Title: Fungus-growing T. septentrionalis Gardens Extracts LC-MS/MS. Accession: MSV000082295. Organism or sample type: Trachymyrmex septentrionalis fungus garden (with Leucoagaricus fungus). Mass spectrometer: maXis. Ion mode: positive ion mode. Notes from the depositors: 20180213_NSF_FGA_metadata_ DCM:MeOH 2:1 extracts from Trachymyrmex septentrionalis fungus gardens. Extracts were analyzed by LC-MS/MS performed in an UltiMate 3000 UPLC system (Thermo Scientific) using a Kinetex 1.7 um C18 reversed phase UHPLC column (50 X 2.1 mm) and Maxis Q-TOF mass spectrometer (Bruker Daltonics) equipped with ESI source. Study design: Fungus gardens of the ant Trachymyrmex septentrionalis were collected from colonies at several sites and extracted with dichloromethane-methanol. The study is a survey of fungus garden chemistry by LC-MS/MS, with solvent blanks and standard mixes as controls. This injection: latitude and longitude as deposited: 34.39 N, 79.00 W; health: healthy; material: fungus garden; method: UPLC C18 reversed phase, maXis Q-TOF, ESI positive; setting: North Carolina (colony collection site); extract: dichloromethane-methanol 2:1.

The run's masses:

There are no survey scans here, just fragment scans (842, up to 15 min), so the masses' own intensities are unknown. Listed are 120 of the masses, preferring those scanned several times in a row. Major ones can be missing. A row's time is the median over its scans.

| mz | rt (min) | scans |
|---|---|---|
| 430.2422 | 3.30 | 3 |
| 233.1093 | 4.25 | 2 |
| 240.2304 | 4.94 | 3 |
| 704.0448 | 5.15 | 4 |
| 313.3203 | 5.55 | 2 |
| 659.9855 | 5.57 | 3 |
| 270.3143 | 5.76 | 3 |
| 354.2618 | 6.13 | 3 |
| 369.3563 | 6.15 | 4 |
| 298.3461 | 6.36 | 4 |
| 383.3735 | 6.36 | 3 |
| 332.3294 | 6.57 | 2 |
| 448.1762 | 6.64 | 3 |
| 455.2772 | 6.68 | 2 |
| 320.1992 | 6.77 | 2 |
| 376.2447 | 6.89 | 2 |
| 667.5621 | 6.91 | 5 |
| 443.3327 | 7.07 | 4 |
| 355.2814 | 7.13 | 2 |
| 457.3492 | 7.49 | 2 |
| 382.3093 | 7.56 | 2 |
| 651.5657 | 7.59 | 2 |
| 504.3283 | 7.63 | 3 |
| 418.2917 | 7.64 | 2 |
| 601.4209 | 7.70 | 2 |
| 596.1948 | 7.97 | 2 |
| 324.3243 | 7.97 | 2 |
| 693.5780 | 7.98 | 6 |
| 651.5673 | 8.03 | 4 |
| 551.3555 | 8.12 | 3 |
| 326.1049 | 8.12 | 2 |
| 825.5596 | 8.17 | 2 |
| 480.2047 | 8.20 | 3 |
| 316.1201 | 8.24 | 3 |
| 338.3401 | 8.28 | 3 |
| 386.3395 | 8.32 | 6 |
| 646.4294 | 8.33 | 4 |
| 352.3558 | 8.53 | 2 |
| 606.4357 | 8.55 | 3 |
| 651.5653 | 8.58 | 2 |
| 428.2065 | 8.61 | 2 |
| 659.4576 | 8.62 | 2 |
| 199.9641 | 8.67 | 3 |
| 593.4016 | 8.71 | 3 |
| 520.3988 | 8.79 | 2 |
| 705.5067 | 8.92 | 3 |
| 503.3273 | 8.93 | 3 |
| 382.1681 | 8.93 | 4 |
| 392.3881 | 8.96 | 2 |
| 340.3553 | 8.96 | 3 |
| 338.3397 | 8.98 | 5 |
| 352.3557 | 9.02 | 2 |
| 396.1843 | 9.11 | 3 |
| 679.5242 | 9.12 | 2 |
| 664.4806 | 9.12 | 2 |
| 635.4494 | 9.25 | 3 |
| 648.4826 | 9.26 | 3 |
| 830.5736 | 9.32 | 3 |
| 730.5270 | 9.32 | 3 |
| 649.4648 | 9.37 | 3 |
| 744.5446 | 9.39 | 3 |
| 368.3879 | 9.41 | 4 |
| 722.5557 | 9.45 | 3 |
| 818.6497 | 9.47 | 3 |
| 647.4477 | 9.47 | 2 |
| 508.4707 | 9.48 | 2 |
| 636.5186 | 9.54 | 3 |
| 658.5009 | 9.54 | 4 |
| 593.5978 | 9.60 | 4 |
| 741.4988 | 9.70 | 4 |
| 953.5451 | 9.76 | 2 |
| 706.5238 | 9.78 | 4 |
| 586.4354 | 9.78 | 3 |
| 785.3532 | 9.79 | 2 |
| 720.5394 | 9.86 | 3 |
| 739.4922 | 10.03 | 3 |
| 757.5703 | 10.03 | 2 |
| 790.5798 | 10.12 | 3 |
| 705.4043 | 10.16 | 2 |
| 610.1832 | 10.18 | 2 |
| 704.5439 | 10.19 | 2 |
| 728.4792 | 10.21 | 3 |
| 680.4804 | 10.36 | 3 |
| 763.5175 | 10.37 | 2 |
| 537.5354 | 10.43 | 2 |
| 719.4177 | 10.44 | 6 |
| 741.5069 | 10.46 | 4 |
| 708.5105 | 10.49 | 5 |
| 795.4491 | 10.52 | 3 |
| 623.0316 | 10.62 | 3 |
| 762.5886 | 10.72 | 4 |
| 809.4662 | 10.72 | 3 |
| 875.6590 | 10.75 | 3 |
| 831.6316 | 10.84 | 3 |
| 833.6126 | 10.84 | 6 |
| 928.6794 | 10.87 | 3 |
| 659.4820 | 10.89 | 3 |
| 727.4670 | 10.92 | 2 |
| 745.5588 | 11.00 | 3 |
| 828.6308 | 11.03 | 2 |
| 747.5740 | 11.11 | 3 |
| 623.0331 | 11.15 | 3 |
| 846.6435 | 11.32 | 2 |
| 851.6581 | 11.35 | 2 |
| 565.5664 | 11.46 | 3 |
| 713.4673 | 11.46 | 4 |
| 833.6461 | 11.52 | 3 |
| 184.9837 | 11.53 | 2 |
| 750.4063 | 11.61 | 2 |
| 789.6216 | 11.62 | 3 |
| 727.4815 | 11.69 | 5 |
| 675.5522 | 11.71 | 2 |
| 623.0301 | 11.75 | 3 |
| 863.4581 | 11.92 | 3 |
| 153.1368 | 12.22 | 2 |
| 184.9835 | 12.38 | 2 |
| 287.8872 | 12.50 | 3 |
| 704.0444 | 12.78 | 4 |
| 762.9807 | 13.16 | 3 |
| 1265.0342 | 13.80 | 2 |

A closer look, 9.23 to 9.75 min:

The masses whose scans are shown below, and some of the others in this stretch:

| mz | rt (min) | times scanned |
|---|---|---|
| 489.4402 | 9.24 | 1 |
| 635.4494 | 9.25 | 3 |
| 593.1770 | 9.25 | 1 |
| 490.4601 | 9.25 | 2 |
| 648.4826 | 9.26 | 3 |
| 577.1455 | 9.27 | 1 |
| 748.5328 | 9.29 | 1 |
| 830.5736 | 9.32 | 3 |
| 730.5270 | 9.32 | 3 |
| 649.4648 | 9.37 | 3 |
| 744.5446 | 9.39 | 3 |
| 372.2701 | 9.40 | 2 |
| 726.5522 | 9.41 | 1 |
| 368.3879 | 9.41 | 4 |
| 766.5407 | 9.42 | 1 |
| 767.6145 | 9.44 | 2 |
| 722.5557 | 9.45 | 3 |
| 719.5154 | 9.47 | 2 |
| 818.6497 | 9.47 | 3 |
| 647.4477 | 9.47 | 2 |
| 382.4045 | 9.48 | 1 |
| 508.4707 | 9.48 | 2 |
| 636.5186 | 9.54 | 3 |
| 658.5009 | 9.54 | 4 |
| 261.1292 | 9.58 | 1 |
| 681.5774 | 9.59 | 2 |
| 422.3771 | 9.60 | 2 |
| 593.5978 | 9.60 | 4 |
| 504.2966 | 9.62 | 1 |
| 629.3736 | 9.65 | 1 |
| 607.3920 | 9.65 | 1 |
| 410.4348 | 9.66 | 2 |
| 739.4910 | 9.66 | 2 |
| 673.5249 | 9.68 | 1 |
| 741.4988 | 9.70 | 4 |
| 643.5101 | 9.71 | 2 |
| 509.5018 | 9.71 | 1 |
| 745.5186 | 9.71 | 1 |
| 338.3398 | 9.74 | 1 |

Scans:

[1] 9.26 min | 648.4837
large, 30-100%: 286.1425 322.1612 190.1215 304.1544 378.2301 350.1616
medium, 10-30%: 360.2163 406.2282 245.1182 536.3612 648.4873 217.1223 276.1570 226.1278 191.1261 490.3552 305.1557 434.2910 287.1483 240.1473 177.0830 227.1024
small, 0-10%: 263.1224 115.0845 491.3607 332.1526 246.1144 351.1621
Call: Formula candidates: C35H70NO7S+, score 0.10.

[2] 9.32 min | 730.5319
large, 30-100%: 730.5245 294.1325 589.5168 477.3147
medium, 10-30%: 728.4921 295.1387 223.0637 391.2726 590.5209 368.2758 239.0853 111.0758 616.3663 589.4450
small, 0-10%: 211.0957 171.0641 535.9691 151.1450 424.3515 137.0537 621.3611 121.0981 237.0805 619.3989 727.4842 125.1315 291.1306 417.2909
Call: Mass differences fit C2H8NO4P to 589.5168. Low-mass fragments fit 125.1315 C9H17+.

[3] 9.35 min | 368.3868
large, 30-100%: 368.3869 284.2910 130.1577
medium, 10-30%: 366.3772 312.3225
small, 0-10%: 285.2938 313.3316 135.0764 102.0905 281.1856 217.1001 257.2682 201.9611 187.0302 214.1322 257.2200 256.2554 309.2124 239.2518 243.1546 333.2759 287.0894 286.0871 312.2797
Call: Ion formula probably C24H50NO+. A better scan would help confirm this.

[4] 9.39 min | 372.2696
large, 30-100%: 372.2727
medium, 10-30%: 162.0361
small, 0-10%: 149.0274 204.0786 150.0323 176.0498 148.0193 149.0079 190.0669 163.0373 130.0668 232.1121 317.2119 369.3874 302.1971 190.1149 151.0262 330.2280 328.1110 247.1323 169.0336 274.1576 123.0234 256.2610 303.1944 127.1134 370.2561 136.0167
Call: Ion formula probably C24H38NS+. A better scan would help confirm this.

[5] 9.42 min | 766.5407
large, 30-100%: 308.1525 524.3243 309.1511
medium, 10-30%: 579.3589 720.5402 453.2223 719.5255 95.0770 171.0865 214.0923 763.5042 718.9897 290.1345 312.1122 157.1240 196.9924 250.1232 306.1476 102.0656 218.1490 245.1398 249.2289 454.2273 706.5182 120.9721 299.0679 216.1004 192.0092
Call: Mass differences fit CH2O2 to 720.5402, C2H4O2 to 706.5182. Low-mass fragments fit 171.0865 C6H11N4O2+, 102.0656 C3H8N3O+.

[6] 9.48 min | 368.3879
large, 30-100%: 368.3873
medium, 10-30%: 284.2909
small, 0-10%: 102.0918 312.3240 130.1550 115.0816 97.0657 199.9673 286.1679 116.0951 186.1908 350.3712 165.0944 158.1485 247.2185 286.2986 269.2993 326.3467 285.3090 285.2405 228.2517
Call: Ion formula C24H50NO+; adduct and structure open.

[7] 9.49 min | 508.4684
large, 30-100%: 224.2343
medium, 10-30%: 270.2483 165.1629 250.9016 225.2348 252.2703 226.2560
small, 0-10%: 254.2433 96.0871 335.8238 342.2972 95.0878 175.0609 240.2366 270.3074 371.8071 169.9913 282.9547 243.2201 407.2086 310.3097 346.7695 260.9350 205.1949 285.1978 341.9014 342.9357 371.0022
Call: Ion formula probably C32H62NO3+. A better scan would help confirm this. Some main peaks are unassigned, so the spectrum may be mixed.

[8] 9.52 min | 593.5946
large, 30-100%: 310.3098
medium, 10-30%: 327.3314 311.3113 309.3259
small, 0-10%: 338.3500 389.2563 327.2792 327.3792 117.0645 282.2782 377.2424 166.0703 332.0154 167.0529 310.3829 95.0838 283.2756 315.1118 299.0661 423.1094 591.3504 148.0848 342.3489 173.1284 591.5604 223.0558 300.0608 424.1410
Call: Ion formula probably C38H77N2O2+. A better scan would help confirm this.
Possible structures for C38H76N2O2 [M+H]+ (probability): CCCCCCCCCCCCCCCCCC(=O)NCCNC(=O)CCCCCCCCCCCCCCCCC (24%); CC(C)CCCCCCCCCCCCCCC(=O)NCCNC(=O)CCCCCCCCCCCCCCC(C)C (4%); something else (72%)
Assigned peaks: 282.2782 C18H36NO+; 309.3259 C20H41N2+; 310.3098 C20H40NO+

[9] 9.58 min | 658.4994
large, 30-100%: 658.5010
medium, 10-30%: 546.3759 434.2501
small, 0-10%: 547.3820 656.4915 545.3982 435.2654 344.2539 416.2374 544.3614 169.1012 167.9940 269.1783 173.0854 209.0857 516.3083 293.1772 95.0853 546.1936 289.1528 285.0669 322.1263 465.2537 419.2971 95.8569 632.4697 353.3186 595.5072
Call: Low-mass fragments fit 169.1012 C13H13+, 95.0853 C7H11+.

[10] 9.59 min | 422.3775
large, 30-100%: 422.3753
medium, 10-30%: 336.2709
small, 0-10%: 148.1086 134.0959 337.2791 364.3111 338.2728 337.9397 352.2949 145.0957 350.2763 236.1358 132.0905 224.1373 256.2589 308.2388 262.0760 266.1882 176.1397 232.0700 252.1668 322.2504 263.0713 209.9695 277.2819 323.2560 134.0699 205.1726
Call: Ion formula probably C30H48N+.

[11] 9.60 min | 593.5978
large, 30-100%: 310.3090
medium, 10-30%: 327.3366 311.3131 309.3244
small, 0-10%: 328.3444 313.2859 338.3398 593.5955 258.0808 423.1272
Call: Likely CCCCCCCCCCCCCCCCCC(=O)NCCNC(=O)CCCCCCCCCCCCCCCCC or a close isomer (C38H76N2O2, [M+H]+).
Assigned peaks: 309.3244 C20H41N2+; 310.3090 C20H40NO+; 327.3366 C20H43N2O+; 593.5955 C38H77N2O2+ precursor

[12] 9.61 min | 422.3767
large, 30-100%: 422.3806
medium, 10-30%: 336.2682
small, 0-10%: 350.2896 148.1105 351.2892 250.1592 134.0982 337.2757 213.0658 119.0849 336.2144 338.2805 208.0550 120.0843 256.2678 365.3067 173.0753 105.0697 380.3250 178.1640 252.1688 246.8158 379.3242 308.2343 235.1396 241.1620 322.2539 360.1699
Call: Ion formula probably C30H48N+.

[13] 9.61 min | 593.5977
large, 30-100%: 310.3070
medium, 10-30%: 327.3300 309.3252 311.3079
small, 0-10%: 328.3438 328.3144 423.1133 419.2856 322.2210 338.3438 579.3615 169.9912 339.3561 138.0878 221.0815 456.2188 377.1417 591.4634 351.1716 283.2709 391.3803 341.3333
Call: Ion formula probably C38H77N2O2+. A better scan would help confirm this. Some main peaks are unassigned, so the spectrum may be mixed.

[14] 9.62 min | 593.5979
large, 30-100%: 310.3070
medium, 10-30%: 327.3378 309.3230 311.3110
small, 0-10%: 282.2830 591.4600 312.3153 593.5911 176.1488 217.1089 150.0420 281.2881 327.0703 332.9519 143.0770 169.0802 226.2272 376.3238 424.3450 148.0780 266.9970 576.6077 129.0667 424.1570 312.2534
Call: Ion formula probably C38H77N2O2+. A better scan would help confirm this. Some main peaks are unassigned, so the spectrum may be mixed.

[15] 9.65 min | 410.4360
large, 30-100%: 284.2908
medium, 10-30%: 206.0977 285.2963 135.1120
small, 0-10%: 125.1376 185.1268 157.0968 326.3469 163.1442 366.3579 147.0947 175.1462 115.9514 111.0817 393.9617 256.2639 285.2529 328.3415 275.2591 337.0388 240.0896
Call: Ion formula C27H56NO+; adduct and structure open. A better scan would help confirm this. Some main peaks are unassigned, so the spectrum may be mixed.

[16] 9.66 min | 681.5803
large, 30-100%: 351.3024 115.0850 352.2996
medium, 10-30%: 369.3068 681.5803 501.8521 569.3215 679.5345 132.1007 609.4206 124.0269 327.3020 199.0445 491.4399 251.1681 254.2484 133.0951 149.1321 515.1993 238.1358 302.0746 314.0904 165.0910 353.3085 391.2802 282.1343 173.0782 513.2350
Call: Ion formula probably C40H77N2O6+.
Possible structures for C40H76N2O6 [M+H]+ (probability): CCCCCCCCCCCCCC(CC(=O)NC(CCCN)C(=O)O)OC(=O)C(O)CCCCCCCCC1CC1CCCCCC (20%); CCCCCCCCCCCCCC(CC(=O)NC(CCCN)C(=O)O)OC(=O)CC(O)CCCCCCCC1CC1CCCCCC (7%); something else (73%)
Assigned peaks: 124.0269 C5H4N2O2+•; 149.1321 C11H17+; 165.0910 C10H13O2+; 238.1358 C17H18O+•; 251.1681 C18H21N+•; 254.2484 C16H32NO+; 282.1343 C14H20NO5+; 327.3020 C19H39N2O2+; 352.2996 C25H38N+; 391.2802 C19H39N2O6+; 491.4399 C27H59N2O5+ (loss of C13H18O); 681.5803 C40H77N2O6+ precursor

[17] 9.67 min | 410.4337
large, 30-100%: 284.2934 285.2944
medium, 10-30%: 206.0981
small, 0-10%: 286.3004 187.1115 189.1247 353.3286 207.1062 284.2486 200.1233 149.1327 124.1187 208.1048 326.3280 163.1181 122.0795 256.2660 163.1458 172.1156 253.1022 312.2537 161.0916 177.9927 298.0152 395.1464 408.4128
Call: C27H56NO+; most likely C27H55NO as [M+H]+. No structure assigned. A better scan would help confirm this.
Possible structures for C27H55NO [M+H]+ (probability): N-nonyloctadecanamide, CCCCCCCCCCCCCCCCCC(=O)NCCCCCCCCC (36%); N-(7-methyloctyl)octadecanamide, CCCCCCCCCCCCCCCCCC(=O)NCCCCCCC(C)C (12%); something else (52%)
Assigned peaks: 149.1327 C11H17+; 284.2934 C18H38NO+ (loss of C9H18)

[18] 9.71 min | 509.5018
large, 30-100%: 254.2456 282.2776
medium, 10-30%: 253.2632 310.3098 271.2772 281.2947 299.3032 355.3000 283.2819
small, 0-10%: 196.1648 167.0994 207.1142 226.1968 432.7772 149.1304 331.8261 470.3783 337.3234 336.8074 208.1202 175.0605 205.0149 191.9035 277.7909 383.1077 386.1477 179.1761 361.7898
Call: Ion formula C32H65N2O2+; adduct and structure open.
Assigned peaks: 253.2632 C16H33N2+; 281.2947 C18H37N2+; 282.2776 C18H36NO+; 310.3098 C20H40NO+ (loss of C12H25NO); 337.3234 C21H41N2O+ (loss of C11H24O)

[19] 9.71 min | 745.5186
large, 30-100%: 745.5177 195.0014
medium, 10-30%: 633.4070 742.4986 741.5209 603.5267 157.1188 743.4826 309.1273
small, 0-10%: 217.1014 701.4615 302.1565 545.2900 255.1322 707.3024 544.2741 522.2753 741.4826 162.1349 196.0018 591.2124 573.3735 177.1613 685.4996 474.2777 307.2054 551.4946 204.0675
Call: Mass differences fit C2H4O2 to 685.4996.

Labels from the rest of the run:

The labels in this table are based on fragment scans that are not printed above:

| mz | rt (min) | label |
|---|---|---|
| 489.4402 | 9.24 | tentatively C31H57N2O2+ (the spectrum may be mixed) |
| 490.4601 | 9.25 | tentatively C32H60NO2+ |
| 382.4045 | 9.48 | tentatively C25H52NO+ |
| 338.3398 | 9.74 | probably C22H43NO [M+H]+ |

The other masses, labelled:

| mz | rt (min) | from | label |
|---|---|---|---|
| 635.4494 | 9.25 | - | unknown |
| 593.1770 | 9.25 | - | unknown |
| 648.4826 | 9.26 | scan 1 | unknown |
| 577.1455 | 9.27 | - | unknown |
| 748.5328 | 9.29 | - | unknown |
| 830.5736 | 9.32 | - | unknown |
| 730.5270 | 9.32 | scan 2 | unknown |
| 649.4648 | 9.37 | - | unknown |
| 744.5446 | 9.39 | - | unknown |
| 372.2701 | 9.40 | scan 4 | tentatively C24H38NS+ |
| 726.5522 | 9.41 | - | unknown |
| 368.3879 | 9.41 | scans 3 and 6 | tentatively C24H50NO+ |
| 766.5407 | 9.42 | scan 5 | unknown |
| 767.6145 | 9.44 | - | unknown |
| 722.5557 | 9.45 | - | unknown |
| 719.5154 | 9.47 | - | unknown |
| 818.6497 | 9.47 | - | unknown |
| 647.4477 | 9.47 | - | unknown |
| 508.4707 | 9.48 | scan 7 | tentatively C32H62NO3+ (the spectrum may be mixed) |
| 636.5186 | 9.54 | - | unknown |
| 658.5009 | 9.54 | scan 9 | unknown |
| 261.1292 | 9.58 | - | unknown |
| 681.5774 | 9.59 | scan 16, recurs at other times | tentatively C40H77N2O6+ (perhaps background, or a peak's tail) |
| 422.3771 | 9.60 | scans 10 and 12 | tentatively C30H48N+ |
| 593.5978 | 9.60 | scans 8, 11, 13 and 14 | likely CCCCCCCCCCCCCCCCCC(=O)NCCNC(=O)CCCCCCCCCCCCCCCCC or an isomer, C38H76N2O2 [M+H]+, usually a lab contaminant |
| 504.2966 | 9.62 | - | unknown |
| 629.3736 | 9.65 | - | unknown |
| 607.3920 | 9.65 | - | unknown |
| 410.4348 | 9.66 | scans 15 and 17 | probably C27H55NO [M+H]+ |
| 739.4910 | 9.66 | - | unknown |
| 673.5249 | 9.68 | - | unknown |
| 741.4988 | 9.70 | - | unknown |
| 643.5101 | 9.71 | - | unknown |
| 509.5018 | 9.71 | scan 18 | C32H65N2O2+ |
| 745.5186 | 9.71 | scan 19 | unknown |